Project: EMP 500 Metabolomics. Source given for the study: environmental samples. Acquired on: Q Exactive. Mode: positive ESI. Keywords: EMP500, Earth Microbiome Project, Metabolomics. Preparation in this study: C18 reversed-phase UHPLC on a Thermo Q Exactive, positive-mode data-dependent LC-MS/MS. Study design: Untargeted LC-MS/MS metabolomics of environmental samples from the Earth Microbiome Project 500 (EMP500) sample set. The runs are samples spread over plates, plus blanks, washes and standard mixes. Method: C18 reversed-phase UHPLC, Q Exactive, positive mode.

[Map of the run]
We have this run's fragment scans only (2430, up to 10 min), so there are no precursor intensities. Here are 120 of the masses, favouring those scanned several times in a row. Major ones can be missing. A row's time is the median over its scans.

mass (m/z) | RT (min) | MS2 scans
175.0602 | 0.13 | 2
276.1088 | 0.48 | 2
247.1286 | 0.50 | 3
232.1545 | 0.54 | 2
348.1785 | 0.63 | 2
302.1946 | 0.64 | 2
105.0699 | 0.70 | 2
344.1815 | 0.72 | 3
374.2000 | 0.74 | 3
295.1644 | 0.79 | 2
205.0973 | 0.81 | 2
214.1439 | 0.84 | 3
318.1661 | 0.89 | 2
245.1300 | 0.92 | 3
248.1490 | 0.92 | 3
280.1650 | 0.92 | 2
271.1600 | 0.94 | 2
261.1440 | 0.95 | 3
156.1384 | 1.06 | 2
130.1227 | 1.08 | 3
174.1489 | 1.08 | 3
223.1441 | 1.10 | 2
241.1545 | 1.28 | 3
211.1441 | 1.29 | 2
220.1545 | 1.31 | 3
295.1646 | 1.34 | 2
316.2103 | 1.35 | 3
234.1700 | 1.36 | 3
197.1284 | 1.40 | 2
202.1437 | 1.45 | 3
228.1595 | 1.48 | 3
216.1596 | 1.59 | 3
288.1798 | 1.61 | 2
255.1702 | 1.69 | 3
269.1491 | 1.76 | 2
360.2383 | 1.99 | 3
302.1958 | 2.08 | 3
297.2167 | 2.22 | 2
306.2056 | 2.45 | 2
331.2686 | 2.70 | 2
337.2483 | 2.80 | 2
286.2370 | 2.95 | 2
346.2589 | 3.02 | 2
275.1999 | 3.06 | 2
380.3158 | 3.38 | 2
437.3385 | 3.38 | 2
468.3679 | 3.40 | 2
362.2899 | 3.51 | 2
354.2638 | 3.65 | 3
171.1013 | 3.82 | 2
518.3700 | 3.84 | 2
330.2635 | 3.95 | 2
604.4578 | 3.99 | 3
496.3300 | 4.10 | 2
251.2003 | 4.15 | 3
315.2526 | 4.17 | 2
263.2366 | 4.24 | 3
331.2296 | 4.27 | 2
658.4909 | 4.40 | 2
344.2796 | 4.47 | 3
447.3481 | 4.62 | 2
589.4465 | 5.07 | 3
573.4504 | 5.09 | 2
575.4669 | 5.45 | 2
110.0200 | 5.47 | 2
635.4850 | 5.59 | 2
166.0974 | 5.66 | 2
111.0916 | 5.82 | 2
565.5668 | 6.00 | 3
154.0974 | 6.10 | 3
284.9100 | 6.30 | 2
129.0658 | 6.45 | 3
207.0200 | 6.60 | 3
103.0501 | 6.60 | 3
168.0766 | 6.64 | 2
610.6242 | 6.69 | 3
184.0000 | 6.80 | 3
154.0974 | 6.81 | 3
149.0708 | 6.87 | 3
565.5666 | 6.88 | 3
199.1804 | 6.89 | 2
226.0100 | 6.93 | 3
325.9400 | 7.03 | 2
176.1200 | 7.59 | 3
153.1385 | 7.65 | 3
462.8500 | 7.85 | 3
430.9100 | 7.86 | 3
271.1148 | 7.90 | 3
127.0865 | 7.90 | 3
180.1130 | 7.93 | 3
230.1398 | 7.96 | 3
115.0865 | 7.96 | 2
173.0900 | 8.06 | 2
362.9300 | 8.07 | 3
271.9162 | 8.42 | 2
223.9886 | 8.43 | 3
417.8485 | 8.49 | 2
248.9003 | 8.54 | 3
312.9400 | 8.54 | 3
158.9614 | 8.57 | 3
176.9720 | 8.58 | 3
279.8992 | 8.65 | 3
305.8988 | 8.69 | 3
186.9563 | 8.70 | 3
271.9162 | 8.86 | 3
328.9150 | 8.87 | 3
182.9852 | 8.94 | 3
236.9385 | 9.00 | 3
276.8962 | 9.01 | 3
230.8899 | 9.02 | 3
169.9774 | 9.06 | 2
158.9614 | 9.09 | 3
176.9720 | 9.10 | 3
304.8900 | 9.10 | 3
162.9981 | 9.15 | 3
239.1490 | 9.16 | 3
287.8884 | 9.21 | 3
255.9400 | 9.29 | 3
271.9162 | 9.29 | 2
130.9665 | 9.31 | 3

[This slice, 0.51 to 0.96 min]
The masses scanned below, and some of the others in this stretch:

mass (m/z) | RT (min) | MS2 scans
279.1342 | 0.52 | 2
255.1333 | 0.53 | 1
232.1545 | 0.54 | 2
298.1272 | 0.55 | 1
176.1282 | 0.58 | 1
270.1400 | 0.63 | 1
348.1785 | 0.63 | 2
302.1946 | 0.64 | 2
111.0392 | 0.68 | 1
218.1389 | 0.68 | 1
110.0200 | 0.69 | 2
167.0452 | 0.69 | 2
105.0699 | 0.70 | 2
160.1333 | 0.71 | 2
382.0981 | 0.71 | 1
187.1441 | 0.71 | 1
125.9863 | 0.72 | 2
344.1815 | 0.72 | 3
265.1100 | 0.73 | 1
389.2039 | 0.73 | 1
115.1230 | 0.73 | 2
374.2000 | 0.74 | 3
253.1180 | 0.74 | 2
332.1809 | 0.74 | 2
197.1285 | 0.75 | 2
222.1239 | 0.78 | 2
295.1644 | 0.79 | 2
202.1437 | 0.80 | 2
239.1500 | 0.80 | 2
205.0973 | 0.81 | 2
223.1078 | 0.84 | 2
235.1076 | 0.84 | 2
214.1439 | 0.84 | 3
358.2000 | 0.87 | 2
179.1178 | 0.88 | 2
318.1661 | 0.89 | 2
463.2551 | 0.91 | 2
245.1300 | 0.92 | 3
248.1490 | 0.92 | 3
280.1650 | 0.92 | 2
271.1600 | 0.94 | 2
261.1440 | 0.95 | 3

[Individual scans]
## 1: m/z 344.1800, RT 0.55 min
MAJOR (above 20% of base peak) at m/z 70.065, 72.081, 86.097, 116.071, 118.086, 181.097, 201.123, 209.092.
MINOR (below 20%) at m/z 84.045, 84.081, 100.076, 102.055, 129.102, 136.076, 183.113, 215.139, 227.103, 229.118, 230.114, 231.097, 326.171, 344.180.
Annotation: Ion C15H26N3O6+, likely [M+H]+ of C15H25N3O6; structure open.
Fragment ions:
344.180 C15H26N3O6+ precursor
326.171 C15H24N3O5+ loss of H2O
231.097 C9H15N2O5+ loss of C6H11NO
230.114 C9H16N3O4+ loss of C6H10O2
229.118 C10H17N2O4+ loss of C5H9NO2
227.103 C10H15N2O4+ loss of C5H11NO2
215.139 C10H19N2O3+ loss of C5H7NO3
209.092 C10H13N2O3+ loss of C5H13NO3
201.123 C9H17N2O3+ loss of C6H9NO3
183.113 C9H15N2O2+ loss of C6H11NO4
181.097 C9H13N2O2+ loss of C6H13NO4
136.076 C8H10NO+
129.102 C6H13N2O+
118.086 C5H12NO2+
116.071 C5H10NO2+
102.055 C4H8NO2+
100.076 C5H10NO+
86.097 C5H12N+
84.081 C5H10N+
84.045 C4H6NO+
72.081 C4H10N+
70.065 C4H8N+

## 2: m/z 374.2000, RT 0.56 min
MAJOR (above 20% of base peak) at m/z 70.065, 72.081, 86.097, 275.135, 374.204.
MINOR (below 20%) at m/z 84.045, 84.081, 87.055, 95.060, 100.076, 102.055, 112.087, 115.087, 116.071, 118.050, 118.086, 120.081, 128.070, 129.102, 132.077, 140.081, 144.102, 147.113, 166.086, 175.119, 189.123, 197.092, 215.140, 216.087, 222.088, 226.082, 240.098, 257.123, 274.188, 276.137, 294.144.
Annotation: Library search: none. Formula: undetermined. Fragments with one fitting formula: 147.113 C6H15N2O2+, 140.081 C6H10N3O+, 120.081 C8H10N+, 118.086 C5H12NO2+, 118.050 C4H8NO3+, 116.071 C5H10NO2+, 115.087 C5H11N2O+, 112.087 C5H10N3+, 86.097 C5H12N+, 84.081 C5H10N+, 84.045 C4H6NO+, 72.081 C4H10N+, 70.065 C4H8N+.

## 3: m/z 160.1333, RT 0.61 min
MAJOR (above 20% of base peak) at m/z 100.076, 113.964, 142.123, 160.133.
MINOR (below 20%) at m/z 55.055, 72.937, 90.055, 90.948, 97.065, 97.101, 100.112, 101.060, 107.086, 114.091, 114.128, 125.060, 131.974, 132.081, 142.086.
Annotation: Ion formula C8H18NO2+; adduct and structure open.
Fragment ions:
160.133 C8H18NO2+ precursor
142.123 C8H16NO+ loss of H2O
114.128 C7H16N+ loss of CH2O2
114.091 C6H12NO+ loss of C2H6O
107.086 C8H11+ loss of 2 H2O + NH3
101.060 C5H9O2+ loss of C3H9N
100.112 C6H14N+ loss of C2H4O2
100.076 C5H10NO+ loss of C3H8O
97.101 C7H13+ loss of CH5NO2
97.065 C6H9O+
90.055 C3H8NO2+ loss of C5H10
55.055 C4H7+ loss of C4H11NO2

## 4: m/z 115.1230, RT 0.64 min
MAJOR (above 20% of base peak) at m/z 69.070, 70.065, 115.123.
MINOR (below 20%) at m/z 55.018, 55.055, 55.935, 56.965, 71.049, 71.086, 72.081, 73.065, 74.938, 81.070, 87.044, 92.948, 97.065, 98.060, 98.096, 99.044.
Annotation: Ion C6H15N2+, likely [M+H]+ of C6H14N2; structure open.
Fragment ions:
115.123 C6H15N2+ precursor
98.096 C6H12N+ loss of NH3
72.081 C4H10N+ loss of C2H5N
71.086 C5H11+ loss of CH4N2
70.065 C4H8N+ loss of C2H7N
69.070 C5H9+ loss of CH6N2
55.055 C4H7+ loss of C2H8N2

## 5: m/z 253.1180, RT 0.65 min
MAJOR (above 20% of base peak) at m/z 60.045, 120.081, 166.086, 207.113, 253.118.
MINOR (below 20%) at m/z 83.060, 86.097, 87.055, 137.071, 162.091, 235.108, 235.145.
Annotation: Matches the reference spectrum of Ser-phe. Formula C12H16N2O4, ion [M+H]+, structure C(Cc1ccccc1)(NC(=O)C(N)CO)C(=O)O. Class: Organic acids and derivatives / Carboxylic acids and derivatives.
Fragment ions:
253.118 C12H17N2O4+ precursor
235.108 C12H15N2O3+ loss of H2O
207.113 C11H15N2O2+ loss of CH2O2
166.086 C9H12NO2+ from *NC(Cc1ccccc1)C(=O)O
162.091 C10H12NO+ loss of C2H5NO3
120.081 C8H10N+ phenylalanine immonium
87.055 C3H7N2O+ loss of C9H10O3
86.097 C5H12N+ loss of C7H5NO4
60.045 C2H6NO+ loss of C10H11NO3

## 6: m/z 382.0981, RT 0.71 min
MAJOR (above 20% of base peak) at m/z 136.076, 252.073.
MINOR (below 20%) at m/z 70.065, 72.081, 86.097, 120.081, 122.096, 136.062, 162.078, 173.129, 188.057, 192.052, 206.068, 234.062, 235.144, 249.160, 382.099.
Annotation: Ion C14H16N5O8+, likely [M+H]+ of C14H15N5O8; structure open.
Candidates for C14H15N5O8 [M+H]+, with the chance of each:
O=C(O)CC(Nc1ncnc2c1ncn2C1OC(CO)C(=O)C1O)C(=O)O (in silico) 20%
O=C(O)CC(Nc1ncnc2c1ncn2C1CC(O)C(C(=O)O)O1)C(=O)O (in silico) 4%
not listed 76%
Fragment ions:
382.099 C14H16N5O8+ precursor
206.068 C8H8N5O2+ loss of C6H8O6
192.052 C7H6N5O2+ loss of C7H10O6
188.057 C8H6N5O+ loss of C6H10O7
162.078 C7H8N5+
136.076 C8H10NO+
136.062 C5H6N5+
122.096 C8H12N+
120.081 C8H10N+
72.081 C4H10N+
70.065 C4H8N+

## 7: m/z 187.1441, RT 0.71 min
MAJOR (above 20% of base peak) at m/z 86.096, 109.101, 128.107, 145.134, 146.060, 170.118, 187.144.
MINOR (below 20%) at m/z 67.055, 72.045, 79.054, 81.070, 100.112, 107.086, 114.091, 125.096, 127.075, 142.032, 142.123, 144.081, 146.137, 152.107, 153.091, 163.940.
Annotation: Ion formula C9H19N2O2+; adduct and structure open. Likely class: Carboxylic acids and derivatives.
Fragment ions:
187.144 C9H19N2O2+ precursor
170.118 C9H16NO2+ loss of NH3
152.107 C9H14NO+ loss of H2O + NH3
145.134 C7H17N2O+ loss of C2H2O
142.123 C8H16NO+ loss of CH3NO
128.107 C7H14NO+ loss of C2H5NO
127.075 C7H11O2+ loss of C2H8N2
125.096 C8H13O+ loss of CH6N2O
114.091 C6H12NO+ loss of C3H7NO
109.101 C8H13+ loss of CH6N2O2
107.086 C8H11+
100.112 C6H14N+ loss of C3H5NO2
86.096 C5H12N+ loss of C4H7NO2
81.070 C6H9+ loss of C3H10N2O2
79.054 C6H7+
72.045 C3H6NO+ loss of C6H13NO
67.055 C5H7+ loss of C4H12N2O2

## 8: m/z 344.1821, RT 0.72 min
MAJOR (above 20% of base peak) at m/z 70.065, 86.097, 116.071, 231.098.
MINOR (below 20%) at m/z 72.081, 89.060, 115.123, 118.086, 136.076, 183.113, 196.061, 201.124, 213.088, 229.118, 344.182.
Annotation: Ion C15H26N3O6+, likely [M+H]+ of C15H25N3O6; structure open. Likely class: Polypeptides.
Candidates for C15H25N3O6 [M+H]+, with the chance of each:
Ile-Asp-Pro, CCC(C)C(N)C(=O)NC(CC(=O)O)C(=O)N1CCCC1C(=O)O 49%
Leu-Asp-Pro, CC(C)CC(N)C(=O)NC(CC(=O)O)C(=O)N1CCCC1C(=O)O 11%
not listed 40%
Fragment ions:
344.182 C15H26N3O6+ precursor
231.098 C9H15N2O5+ loss of C6H11NO
229.118 C10H17N2O4+ loss of C5H9NO2
213.088 C9H13N2O4+ loss of C6H13NO2
201.124 C9H17N2O3+ loss of C6H9NO3
196.061 C9H10NO4+ loss of C6H16N2O2
183.113 C9H15N2O2+ loss of C6H11NO4
136.076 C8H10NO+
118.086 C5H12NO2+
116.071 C5H10NO2+
115.123 C6H15N2+
89.060 C4H9O2+
86.097 C5H12N+
72.081 C4H10N+
70.065 C4H8N+

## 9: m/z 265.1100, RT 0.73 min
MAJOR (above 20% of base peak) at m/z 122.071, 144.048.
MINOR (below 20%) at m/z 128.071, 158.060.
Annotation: Ion formula C12H17N4OS+; adduct and structure open.
Fragment ions:
158.060 C10H8NO+ loss of C2H9N3S
144.048 C6H10NOS+ loss of C6H7N3
122.071 C6H8N3+ loss of C6H9NOS

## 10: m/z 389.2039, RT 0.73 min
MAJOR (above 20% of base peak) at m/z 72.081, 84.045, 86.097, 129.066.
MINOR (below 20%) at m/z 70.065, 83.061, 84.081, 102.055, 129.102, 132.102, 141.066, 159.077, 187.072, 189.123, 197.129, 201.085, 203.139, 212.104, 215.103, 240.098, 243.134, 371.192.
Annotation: Ion C16H29N4O7+, likely [M+H]+ of C16H28N4O7; structure open.
Fragment ions:
371.192 C16H27N4O6+ loss of H2O
243.134 C11H19N2O4+ loss of C5H10N2O3
240.098 C10H14N3O4+ loss of C6H15NO3
215.103 C9H15N2O4+ loss of C7H14N2O3
212.104 C9H14N3O3+ loss of C7H15NO4
203.139 C9H19N2O3+ loss of C7H10N2O4
197.129 C10H17N2O2+ loss of C6H12N2O5
189.123 C8H17N2O3+
187.072 C7H11N2O4+
159.077 C6H11N2O3+
141.066 C6H9N2O2+
132.102 C6H14NO2+
129.102 C6H13N2O+
129.066 C5H9N2O2+
102.055 C4H8NO2+
86.097 C5H12N+
84.081 C5H10N+
84.045 C4H6NO+
83.061 C4H7N2+
72.081 C4H10N+
70.065 C4H8N+

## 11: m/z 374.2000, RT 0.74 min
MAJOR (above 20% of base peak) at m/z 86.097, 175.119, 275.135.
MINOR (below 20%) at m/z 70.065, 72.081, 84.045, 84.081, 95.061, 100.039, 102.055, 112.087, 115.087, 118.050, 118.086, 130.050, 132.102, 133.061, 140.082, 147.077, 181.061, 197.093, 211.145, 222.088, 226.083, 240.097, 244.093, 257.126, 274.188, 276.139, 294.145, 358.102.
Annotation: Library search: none. Formula: undetermined. Fragments with one fitting formula: 130.050 C5H8NO3+, 118.086 C5H12NO2+, 118.050 C4H8NO3+, 115.087 C5H11N2O+, 102.055 C4H8NO2+, 100.039 C4H6NO2+, 95.061 C5H7N2+, 86.097 C5H12N+, 84.081 C5H10N+, 84.045 C4H6NO+, 72.081 C4H10N+, 70.065 C4H8N+.

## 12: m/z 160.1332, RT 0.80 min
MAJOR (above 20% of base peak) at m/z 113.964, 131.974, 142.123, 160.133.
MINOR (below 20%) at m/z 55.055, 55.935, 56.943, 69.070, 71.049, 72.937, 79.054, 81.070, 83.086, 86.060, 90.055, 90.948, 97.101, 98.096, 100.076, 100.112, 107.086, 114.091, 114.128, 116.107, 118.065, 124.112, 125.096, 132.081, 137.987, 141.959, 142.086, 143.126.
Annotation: Ion formula C8H18NO2+; adduct and structure open. Some main peaks are unassigned, so the spectrum may be mixed.

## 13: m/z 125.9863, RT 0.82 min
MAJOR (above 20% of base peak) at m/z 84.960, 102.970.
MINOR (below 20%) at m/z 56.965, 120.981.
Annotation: Reads as calcium adduct ion (CaC3H4NO2+).

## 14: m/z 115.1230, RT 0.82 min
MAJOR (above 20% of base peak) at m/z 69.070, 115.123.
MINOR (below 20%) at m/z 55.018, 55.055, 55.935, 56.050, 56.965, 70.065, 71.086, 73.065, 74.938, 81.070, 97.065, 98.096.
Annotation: Ion C6H15N2+, likely [M+H]+ of C6H14N2; structure open.
Fragment ions:
115.123 C6H15N2+ precursor
98.096 C6H12N+ loss of NH3
71.086 C5H11+ loss of CH4N2
70.065 C4H8N+ loss of C2H7N
69.070 C5H9+ loss of CH6N2
56.050 C3H6N+ loss of C3H9N
55.055 C4H7+ loss of C2H8N2

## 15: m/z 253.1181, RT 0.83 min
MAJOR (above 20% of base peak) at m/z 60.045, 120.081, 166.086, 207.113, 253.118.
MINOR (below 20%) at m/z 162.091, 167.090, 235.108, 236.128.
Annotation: C12H16N2O4, [M+H]+: Ser-phe or an isomer (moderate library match). NC(CO)C(=O)NC(Cc1ccccc1)C(=O)O. Class: Organic acids and derivatives > Carboxylic acids and derivatives.
Fragment ions:
253.118 C12H17N2O4+ precursor
235.108 C12H15N2O3+ loss of H2O
207.113 C11H15N2O2+ loss of CH2O2
166.086 C9H12NO2+ loss of C3H5NO2
162.091 C10H12NO+ loss of C2H5NO3
120.081 C8H10N+ loss of C4H7NO4
60.045 C2H6NO+ loss of C10H11NO3

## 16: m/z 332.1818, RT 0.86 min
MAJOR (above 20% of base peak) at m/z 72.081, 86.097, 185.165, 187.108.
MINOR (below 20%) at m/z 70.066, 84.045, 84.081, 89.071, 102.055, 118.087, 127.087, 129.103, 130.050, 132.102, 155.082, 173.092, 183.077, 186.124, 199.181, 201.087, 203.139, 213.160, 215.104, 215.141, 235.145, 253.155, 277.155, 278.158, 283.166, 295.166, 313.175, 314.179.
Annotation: Ion C14H26N3O6+, likely [M+H]+ of C14H25N3O6; structure open.
Fragment ions:
253.155 C13H21N2O3+ loss of CH5NO3
235.145 C13H19N2O2+
215.104 C9H15N2O4+ loss of C5H11NO2
213.160 C11H21N2O2+ loss of C3H5NO4
203.139 C9H19N2O3+ loss of C5H7NO3
201.087 C8H13N2O4+ loss of C6H13NO2
199.181 C11H23N2O+ loss of C3H3NO5
187.108 C8H15N2O3+ loss of C6H11NO3
186.124 C8H16N3O2+ loss of C6H10O4
185.165 C10H21N2O+ loss of C4H5NO5
183.077 C8H11N2O3+ loss of C6H15NO3
173.092 C7H13N2O3+ loss of C7H13NO3
155.082 C7H11N2O2+ loss of C7H15NO4
132.102 C6H14NO2+
130.050 C5H8NO3+
129.103 C6H13N2O+
127.087 C6H11N2O+
118.087 C5H12NO2+
102.055 C4H8NO2+
89.071 C3H9N2O+
86.097 C5H12N+
84.081 C5H10N+
84.045 C4H6NO+
72.081 C4H10N+
70.066 C4H8N+

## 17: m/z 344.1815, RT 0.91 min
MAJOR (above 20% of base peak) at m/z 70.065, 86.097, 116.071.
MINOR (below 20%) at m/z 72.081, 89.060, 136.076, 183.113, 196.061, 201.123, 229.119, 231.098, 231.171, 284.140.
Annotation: Ion C15H26N3O6+, likely [M+H]+ of C15H25N3O6; structure open. Likely class: Polypeptides.
Candidates for C15H25N3O6 [M+H]+, with the chance of each:
Ile-Asp-Pro, CCC(C)C(N)C(=O)NC(CC(=O)O)C(=O)N1CCCC1C(=O)O 49%
Leu-Asp-Pro, CC(C)CC(N)C(=O)NC(CC(=O)O)C(=O)N1CCCC1C(=O)O 11%
not listed 40%
Fragment ions:
231.171 C11H23N2O3+ loss of C4H3NO3
231.098 C9H15N2O5+ loss of C6H11NO
229.119 C10H17N2O4+ loss of C5H9NO2
201.123 C9H17N2O3+ loss of C6H9NO3
196.061 C9H10NO4+ loss of C6H16N2O2
183.113 C9H15N2O2+ loss of C6H11NO4
136.076 C8H10NO+
116.071 C5H10NO2+
89.060 C4H9O2+
86.097 C5H12N+
72.081 C4H10N+
70.065 C4H8N+

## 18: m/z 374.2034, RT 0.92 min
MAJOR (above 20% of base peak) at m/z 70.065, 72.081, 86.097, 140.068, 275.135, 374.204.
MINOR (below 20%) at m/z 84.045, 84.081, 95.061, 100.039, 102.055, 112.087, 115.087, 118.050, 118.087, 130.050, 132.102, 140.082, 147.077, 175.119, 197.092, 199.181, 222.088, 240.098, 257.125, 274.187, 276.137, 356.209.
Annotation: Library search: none. Formula: undetermined. Fragments with one fitting formula: 147.077 C5H11N2O3+, 140.082 C6H10N3O+, 130.050 C5H8NO3+, 118.087 C5H12NO2+, 118.050 C4H8NO3+, 115.087 C5H11N2O+, 102.055 C4H8NO2+, 100.039 C4H6NO2+, 95.061 C5H7N2+, 86.097 C5H12N+, 84.081 C5H10N+, 84.045 C4H6NO+, 72.081 C4H10N+, 70.065 C4H8N+.

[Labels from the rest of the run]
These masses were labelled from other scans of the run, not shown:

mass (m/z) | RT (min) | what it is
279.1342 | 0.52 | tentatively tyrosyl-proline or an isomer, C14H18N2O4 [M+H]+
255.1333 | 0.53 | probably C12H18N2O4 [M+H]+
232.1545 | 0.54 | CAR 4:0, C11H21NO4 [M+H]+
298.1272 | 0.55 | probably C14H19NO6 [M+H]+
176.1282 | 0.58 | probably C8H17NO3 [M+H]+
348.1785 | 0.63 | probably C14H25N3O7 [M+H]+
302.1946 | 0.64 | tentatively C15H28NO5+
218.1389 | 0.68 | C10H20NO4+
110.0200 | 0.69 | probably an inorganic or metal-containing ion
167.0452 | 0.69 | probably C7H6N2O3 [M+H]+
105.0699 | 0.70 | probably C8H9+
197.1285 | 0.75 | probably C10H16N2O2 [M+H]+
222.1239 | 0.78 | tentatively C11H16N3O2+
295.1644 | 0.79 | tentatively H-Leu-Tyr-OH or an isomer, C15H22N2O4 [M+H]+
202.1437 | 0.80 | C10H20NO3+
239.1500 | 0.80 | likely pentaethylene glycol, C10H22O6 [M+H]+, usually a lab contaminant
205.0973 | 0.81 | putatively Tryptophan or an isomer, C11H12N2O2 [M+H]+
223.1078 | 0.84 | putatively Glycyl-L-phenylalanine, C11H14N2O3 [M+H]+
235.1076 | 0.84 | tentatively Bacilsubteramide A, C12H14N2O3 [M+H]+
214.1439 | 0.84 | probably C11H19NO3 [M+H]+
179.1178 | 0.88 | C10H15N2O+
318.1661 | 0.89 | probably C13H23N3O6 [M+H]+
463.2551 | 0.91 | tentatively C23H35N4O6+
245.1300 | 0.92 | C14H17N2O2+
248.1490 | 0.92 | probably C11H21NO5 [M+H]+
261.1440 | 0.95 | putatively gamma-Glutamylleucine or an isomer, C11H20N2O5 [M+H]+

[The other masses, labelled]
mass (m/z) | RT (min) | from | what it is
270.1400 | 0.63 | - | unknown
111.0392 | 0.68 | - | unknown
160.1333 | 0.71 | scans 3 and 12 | C8H18NO2+
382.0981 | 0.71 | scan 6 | probably C14H15N5O8 [M+H]+
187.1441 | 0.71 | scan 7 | C9H19N2O2+
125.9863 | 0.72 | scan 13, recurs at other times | probably a calcium adduct ion (perhaps background, or a peak's tail)
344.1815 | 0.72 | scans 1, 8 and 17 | probably C15H25N3O6 [M+H]+
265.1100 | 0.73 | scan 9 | C12H17N4OS+
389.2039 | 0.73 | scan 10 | probably C16H28N4O7 [M+H]+
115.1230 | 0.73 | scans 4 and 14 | probably C6H14N2 [M+H]+
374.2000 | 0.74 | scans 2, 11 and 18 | unknown
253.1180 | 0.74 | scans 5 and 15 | putatively Ser-phe, C12H16N2O4 [M+H]+
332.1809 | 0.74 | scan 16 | probably C14H25N3O6 [M+H]+
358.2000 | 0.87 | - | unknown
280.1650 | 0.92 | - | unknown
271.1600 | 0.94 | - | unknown